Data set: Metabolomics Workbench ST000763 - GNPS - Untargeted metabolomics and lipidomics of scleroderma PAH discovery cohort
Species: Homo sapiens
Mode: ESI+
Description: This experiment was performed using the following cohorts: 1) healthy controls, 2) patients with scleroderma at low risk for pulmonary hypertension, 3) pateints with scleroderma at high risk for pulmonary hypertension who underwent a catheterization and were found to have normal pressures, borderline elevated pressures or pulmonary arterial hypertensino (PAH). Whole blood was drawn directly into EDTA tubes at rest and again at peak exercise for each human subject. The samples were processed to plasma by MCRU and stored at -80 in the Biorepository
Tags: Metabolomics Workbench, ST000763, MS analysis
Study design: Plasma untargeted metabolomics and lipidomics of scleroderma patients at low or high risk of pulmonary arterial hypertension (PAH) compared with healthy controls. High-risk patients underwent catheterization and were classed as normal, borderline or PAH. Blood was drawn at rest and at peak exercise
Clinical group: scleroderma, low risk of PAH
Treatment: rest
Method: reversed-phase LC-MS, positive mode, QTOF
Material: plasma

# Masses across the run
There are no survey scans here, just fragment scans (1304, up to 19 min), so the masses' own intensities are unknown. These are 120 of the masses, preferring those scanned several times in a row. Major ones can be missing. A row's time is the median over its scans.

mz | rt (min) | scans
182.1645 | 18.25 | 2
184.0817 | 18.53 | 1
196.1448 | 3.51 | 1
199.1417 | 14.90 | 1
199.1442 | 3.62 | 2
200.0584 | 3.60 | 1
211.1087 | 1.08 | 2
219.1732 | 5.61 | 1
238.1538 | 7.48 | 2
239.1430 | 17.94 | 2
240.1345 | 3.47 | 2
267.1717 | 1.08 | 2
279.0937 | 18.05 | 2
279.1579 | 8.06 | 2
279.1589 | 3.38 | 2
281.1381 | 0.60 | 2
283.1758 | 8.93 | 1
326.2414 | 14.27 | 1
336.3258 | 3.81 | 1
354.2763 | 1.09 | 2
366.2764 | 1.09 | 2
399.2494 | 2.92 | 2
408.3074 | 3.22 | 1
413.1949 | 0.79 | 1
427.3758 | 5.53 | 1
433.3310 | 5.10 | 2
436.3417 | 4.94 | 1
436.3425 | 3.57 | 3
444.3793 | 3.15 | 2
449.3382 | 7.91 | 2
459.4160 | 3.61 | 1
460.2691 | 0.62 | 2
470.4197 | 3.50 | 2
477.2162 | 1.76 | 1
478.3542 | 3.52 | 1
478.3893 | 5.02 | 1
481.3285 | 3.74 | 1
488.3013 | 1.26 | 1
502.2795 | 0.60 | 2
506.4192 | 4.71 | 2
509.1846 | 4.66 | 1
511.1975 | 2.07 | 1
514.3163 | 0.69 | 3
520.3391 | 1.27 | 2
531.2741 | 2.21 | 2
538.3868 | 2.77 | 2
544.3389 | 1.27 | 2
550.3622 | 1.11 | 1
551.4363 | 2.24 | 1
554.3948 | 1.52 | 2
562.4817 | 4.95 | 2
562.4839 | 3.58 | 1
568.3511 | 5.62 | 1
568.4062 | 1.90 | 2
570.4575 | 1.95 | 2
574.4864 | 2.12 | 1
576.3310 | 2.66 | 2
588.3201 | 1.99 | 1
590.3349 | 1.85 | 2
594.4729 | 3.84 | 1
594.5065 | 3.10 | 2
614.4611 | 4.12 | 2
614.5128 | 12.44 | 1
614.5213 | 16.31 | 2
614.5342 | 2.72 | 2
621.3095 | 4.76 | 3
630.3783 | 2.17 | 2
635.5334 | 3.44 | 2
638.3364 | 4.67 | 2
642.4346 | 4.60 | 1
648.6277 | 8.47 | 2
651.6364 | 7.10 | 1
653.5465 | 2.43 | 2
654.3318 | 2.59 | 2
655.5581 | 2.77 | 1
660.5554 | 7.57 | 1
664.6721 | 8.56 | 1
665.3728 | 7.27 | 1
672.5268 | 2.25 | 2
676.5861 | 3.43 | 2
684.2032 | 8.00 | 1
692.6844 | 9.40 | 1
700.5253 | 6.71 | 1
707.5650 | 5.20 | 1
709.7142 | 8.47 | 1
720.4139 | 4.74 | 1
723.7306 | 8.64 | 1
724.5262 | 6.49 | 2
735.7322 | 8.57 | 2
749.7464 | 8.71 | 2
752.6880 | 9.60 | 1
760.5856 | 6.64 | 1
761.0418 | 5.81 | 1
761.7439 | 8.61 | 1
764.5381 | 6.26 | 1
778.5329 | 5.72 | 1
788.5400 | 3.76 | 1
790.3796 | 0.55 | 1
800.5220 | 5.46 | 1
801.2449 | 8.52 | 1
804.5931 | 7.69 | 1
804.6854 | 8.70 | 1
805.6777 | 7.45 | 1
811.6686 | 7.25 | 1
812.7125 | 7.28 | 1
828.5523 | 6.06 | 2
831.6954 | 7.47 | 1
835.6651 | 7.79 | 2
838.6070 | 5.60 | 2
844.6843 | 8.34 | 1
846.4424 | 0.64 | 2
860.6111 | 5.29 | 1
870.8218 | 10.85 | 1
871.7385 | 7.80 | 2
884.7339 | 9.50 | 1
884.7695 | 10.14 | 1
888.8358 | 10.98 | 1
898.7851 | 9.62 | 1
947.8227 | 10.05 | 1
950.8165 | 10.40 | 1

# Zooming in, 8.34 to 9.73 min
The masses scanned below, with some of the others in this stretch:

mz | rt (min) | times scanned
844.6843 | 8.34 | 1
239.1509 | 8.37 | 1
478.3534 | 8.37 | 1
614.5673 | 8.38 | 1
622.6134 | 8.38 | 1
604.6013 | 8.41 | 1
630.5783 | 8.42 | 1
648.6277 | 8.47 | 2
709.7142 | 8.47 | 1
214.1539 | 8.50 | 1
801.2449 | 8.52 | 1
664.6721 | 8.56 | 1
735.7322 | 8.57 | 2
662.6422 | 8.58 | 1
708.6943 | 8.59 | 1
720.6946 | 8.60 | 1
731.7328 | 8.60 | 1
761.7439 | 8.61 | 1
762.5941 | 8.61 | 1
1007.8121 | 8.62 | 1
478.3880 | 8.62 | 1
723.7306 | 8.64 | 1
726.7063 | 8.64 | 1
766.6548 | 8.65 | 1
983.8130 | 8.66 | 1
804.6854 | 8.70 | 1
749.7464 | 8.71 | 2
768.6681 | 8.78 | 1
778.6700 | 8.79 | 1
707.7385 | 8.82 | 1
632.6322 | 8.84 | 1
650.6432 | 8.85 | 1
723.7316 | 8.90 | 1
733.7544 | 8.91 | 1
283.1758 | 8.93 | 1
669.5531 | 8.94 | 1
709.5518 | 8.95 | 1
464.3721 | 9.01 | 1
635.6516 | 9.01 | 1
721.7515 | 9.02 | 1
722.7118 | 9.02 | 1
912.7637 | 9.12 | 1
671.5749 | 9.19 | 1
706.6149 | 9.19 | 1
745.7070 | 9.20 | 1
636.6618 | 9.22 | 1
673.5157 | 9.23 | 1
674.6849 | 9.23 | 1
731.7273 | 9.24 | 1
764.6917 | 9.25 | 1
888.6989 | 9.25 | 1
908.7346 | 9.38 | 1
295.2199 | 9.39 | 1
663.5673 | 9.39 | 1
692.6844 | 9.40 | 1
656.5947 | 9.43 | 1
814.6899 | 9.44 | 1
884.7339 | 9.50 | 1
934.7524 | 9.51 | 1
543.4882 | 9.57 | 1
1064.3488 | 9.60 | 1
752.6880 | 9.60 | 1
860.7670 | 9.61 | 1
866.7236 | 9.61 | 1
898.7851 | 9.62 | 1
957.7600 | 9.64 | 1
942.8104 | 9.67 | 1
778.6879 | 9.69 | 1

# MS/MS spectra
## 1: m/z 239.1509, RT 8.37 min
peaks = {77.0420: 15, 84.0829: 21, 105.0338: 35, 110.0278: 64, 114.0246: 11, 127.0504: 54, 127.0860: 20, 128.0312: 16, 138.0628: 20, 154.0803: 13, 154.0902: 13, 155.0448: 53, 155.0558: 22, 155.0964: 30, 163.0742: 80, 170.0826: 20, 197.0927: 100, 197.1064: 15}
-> Formula: undetermined. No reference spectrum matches.

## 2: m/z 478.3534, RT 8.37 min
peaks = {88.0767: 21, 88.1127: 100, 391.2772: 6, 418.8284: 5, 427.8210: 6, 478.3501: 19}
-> Low-mass fragments fit 88.1127 C5H14N+, 88.0767 C4H10NO+. Formula: undetermined. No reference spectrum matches.

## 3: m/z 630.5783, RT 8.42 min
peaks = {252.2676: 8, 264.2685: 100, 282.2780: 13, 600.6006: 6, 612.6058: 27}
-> Tentative formulas, best first: C41H76NO3+, score 0.49. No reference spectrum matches.

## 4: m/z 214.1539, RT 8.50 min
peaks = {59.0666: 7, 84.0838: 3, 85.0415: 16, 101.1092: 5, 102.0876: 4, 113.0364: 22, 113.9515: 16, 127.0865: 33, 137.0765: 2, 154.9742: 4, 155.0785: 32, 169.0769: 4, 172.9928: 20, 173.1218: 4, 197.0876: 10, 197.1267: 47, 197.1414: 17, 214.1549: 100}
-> Best ion formula, uncertain: C10H20N3O2+. This scan alone may not settle the call.

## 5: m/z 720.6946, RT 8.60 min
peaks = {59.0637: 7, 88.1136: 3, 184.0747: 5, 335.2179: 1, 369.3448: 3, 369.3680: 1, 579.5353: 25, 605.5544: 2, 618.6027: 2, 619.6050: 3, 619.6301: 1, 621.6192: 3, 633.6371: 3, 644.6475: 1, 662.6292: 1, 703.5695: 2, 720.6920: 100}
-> Tentative formulas, best first: C45H90N3O3+, score 0.32. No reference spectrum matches.

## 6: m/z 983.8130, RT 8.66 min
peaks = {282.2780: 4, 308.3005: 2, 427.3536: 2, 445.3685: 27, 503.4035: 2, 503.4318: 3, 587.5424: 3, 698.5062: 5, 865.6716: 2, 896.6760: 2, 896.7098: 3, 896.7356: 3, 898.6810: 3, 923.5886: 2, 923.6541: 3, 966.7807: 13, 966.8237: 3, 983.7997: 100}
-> Best ion formula, uncertain: C57H112N2O8P+. (p = 0.80).
Assigned peaks: m/z 282.2780 C18H36NO+; m/z 427.3536 C24H47N2O4+; m/z 896.7098 C52H99NO8P+ loss of C5H13N

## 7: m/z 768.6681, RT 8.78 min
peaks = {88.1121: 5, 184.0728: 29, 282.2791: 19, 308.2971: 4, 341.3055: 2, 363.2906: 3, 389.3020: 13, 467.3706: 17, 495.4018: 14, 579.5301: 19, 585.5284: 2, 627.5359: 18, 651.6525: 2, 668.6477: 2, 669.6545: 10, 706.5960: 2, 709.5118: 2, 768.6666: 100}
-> Low-mass fragments fit 88.1121 C5H14N+. Formula: undetermined. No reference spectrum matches.

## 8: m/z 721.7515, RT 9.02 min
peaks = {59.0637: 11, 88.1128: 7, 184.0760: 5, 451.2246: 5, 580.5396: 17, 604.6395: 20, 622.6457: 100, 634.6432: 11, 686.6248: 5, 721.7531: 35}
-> Low-mass fragments fit 88.1128 C5H14N+. Tentative formulas, best first: C47H97N2O2+, score 0.32. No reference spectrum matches.

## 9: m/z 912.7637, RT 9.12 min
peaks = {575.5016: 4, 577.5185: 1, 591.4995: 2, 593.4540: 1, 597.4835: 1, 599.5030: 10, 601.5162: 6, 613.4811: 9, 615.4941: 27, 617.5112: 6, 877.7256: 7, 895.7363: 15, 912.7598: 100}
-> Best ion formula, uncertain: C57H102NO7+.
Assigned peaks: m/z 575.5016 C37H67O4+; m/z 577.5185 C37H69O4+; m/z 591.4995 C37H67O5+; m/z 597.4835 C39H65O4+; m/z 599.5030 C39H67O4+; m/z 601.5162 C39H69O4+; m/z 613.4811 C39H65O5+; m/z 615.4941 C39H67O5+; m/z 617.5112 C39H69O5+; m/z 877.7256 C57H97O6+ loss of H2O + NH3; m/z 895.7363 C57H99O7+ loss of NH3; m/z 912.7598 precursor

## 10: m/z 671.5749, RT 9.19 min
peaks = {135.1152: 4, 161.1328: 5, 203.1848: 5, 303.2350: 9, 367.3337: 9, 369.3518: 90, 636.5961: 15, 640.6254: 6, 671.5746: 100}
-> A weak lead: CE 20:5, C47H74O2, [M+H]+. This scan alone may not settle the call. (p = 0.68).
Assigned peaks: m/z 161.1328 C12H17+; m/z 367.3337 C27H43+; m/z 369.3518 C27H45+; m/z 671.5746 precursor

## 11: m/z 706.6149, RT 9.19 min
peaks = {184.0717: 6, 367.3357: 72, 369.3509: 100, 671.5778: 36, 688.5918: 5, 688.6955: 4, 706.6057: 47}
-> [M+NH4]+ of CE 20:4;O, C47H76O3. (p = 0.95).
Assigned peaks: m/z 367.3357 C27H43+; m/z 369.3509 C27H45+; m/z 671.5778 C47H75O2+ loss of H2O + NH3; m/z 706.6057 precursor

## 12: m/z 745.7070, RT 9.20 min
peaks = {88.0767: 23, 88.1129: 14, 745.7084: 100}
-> Low-mass fragments fit 88.1129 C5H14N+, 88.0767 C4H10NO+. Formula: undetermined. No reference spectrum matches.

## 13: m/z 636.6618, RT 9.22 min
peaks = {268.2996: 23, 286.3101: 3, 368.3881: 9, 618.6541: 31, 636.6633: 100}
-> [M+H]+ of C42H85NO2; a weak lead is N-[(2S,3R)-3-hydroxyoctadecan-2-yl]tetracosanamide, CCCCCCCCCCCCCCCCCCCCCCCC(=O)NC(C)C(O)CCCCCCCCCCCCCCC or something close to it. (p = 0.53).
Assigned peaks: m/z 268.2996 C18H38N+; m/z 286.3101 C18H40NO+; m/z 368.3881 C24H50NO+; m/z 618.6541 C42H84NO+ loss of H2O; m/z 636.6633 precursor

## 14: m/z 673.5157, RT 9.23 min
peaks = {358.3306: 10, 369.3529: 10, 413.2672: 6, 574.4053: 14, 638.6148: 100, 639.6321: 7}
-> Reads as inorganic or metal-containing ion. This scan alone may not settle the call. (p = 0.71)

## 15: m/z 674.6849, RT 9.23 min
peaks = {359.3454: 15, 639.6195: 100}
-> Reads as inorganic or metal-containing ion. (p = 0.80)

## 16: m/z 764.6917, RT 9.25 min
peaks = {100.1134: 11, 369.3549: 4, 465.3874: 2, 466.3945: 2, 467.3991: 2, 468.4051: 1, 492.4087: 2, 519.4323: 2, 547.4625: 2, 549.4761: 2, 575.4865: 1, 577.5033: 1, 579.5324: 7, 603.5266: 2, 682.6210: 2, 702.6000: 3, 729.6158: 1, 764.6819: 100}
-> Formula: undetermined. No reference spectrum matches.

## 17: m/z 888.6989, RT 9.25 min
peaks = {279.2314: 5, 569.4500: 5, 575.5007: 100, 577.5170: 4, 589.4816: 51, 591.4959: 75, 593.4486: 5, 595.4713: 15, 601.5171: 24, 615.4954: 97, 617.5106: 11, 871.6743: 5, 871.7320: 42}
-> Best ion formula, uncertain: C57H94NO6+.
Assigned peaks: m/z 279.2314 C18H31O2+; m/z 575.5007 C37H67O4+; m/z 577.5170 C37H69O4+; m/z 589.4816 C37H65O5+; m/z 591.4959 C37H67O5+; m/z 595.4713 C39H63O4+; m/z 601.5171 C39H69O4+; m/z 615.4954 C39H67O5+; m/z 617.5106 C39H69O5+

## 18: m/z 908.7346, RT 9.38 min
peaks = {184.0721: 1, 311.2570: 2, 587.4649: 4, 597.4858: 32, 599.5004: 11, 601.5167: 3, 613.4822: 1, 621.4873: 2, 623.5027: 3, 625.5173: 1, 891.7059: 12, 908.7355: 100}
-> Likely formula C57H94O7 ([M+NH4]+, ion C57H98NO7+). (p = 0.98). Likely class: Glycerolipids.
Assigned peaks: m/z 311.2570 C19H35O3+; m/z 587.4649 C37H63O5+; m/z 597.4858 C39H65O4+; m/z 599.5004 C39H67O4+; m/z 601.5167 C39H69O4+; m/z 613.4822 C39H65O5+; m/z 621.4873 C41H65O4+; m/z 623.5027 C41H67O4+; m/z 625.5173 C41H69O4+; m/z 891.7059 C57H95O7+ loss of NH3; m/z 908.7355 precursor

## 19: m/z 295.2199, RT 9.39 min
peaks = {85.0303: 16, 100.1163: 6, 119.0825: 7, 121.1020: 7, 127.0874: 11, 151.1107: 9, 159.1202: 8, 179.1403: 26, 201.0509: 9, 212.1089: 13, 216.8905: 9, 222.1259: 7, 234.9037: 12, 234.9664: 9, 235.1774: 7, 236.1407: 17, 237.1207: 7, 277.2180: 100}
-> Low-mass fragments fit 121.1020 C9H13+. Formula: undetermined. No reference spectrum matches.

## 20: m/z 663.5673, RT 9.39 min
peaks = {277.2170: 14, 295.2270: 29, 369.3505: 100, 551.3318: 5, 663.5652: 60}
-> Tentative formulas, best first: C40H75N2O5+, score 0.15. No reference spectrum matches.

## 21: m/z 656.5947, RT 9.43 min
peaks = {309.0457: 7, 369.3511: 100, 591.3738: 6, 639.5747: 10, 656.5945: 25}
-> Likely formula C43H74O3 ([M+NH4]+, ion C43H78NO3+). (p = 0.75). Likely class: Steroids and steroid derivatives.
Assigned peaks: m/z 369.3511 C27H45+; m/z 639.5747 C43H75O3+ loss of NH3; m/z 656.5945 precursor

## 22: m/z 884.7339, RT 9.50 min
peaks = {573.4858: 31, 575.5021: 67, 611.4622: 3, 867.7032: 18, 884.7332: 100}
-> Best ion formula, uncertain: C55H98NO7+.
Assigned peaks: m/z 573.4858 C37H65O4+; m/z 575.5021 C37H67O4+; m/z 867.7032 C55H95O7+ loss of NH3; m/z 884.7332 precursor

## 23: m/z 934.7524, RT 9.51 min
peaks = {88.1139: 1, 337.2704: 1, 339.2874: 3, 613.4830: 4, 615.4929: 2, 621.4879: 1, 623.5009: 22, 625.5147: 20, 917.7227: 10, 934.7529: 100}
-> Likely formula C59H96O7 ([M+NH4]+, ion C59H100NO7+). (p = 0.89). Likely class: Glycerolipids.
Assigned peaks: m/z 339.2874 C21H39O3+; m/z 613.4830 C39H65O5+; m/z 621.4879 C41H65O4+; m/z 623.5009 C41H67O4+; m/z 625.5147 C41H69O4+; m/z 917.7227 C59H97O7+ loss of NH3; m/z 934.7529 precursor

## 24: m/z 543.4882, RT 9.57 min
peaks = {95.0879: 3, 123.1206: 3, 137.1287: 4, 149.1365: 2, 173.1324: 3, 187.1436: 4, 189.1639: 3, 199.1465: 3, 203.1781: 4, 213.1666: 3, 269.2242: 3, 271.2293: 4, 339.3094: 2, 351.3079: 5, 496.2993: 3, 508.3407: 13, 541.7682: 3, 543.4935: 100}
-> Best ion formula, uncertain: C40H63+. This scan alone may not settle the call.

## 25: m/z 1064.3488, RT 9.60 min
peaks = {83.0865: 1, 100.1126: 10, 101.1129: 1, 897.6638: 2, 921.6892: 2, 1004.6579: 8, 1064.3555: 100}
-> Low-mass fragments fit 100.1126 C6H14N+, 83.0865 C6H11+. Formula: undetermined. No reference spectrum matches.

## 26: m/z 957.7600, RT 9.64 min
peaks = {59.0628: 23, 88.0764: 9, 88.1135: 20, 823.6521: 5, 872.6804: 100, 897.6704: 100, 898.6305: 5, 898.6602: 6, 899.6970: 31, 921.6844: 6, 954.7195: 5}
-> Ion formula C61H101N2O6+; adduct and structure open. Another ion of the same compound would help confirm this.

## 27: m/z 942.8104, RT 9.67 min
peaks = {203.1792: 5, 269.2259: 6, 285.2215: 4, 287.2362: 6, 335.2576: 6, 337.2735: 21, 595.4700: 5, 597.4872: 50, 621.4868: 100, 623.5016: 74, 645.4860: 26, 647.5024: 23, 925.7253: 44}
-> Ion formula C57H109NNaO7+; adduct and structure open. Another ion of the same compound would help confirm this.

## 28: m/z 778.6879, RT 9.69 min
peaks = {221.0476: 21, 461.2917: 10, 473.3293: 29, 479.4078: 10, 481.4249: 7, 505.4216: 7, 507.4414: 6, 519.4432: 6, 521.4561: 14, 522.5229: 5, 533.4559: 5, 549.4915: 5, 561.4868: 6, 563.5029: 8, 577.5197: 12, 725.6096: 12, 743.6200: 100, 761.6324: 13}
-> Ion formula C48H92NO6+; adduct and structure open.

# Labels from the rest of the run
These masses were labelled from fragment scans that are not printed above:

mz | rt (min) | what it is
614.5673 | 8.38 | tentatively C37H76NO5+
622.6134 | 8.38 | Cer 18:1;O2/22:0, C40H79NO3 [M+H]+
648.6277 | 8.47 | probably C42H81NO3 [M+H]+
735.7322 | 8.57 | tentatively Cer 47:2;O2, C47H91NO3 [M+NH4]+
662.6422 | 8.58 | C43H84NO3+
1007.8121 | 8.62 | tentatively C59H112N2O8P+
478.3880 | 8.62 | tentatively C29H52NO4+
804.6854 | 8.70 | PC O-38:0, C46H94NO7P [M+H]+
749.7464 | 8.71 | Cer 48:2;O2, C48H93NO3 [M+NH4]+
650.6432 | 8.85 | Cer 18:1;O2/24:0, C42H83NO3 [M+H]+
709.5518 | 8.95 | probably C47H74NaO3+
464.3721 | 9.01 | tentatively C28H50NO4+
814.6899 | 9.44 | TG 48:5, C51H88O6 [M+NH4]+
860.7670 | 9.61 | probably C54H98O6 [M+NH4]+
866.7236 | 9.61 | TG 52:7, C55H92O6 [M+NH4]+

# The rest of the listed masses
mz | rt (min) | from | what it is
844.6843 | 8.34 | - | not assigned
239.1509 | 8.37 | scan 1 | not assigned
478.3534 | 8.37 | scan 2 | not assigned
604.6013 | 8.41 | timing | probably [M+H-H2O]+ of the molecule that gives 622.6134 (Cer 18:1;O2/22:0)
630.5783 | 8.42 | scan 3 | not assigned
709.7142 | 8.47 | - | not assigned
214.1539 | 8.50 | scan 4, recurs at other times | tentatively C10H20N3O2+ (perhaps background, or a peak's tail)
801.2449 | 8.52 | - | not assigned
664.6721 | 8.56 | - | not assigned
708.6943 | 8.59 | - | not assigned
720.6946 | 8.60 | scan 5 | not assigned
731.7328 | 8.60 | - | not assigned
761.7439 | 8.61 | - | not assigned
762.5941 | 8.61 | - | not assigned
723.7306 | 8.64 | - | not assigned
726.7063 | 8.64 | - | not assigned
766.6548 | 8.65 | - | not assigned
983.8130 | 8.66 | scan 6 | tentatively C57H112N2O8P+
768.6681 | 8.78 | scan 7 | not assigned
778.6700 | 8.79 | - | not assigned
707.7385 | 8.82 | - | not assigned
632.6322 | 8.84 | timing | probably [M+H-H2O]+ of the molecule that gives 650.6432 (Cer 18:1;O2/24:0)
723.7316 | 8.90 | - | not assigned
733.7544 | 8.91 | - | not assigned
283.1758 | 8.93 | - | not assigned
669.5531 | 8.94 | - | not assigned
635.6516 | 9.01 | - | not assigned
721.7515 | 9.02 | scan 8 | not assigned
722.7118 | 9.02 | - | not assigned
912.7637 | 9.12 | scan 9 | tentatively C57H102NO7+
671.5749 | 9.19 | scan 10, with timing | tentatively CE 20:5, C47H74O2 [M+H]+, though it may just be [M+H-H2O]+ of the molecule that gives 706.6149 (CE 20:4;O)
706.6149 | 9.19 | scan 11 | CE 20:4;O, C47H76O3 [M+NH4]+
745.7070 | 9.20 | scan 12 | not assigned
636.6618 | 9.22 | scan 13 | tentatively N-[(2S,3R)-3-hydroxyoctadecan-2-yl]tetracosanamide or an isomer, C42H85NO2 [M+H]+
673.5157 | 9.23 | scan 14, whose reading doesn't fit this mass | not assigned
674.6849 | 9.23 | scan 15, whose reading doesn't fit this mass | not assigned
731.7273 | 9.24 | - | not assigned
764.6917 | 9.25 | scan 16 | not assigned
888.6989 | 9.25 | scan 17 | tentatively C57H94NO6+
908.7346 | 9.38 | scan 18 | probably C57H94O7 [M+NH4]+
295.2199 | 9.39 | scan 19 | not assigned
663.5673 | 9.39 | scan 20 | not assigned
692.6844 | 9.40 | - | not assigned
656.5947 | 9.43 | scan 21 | probably C43H74O3 [M+NH4]+
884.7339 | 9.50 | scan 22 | tentatively C55H98NO7+
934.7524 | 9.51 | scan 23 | probably C59H96O7 [M+NH4]+
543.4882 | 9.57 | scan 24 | tentatively C40H63+
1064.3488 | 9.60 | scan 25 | not assigned
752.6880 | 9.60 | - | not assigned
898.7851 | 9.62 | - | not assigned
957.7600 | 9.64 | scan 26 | probably C61H101N2O6+
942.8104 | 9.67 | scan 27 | probably C57H109NNaO7+
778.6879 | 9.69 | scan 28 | probably C48H92NO6+

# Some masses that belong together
- At 8.38 min, 2 masses probably come from one molecule, Cer 18:1;O2/22:0 (C40H79NO3): 622.6134 [M+H]+ and 604.6013 [M+H-H2O]+.
- At 8.85 min, 2 masses probably come from one molecule, Cer 18:1;O2/24:0 (C42H83NO3): 650.6432 [M+H]+ and 632.6322 [M+H-H2O]+.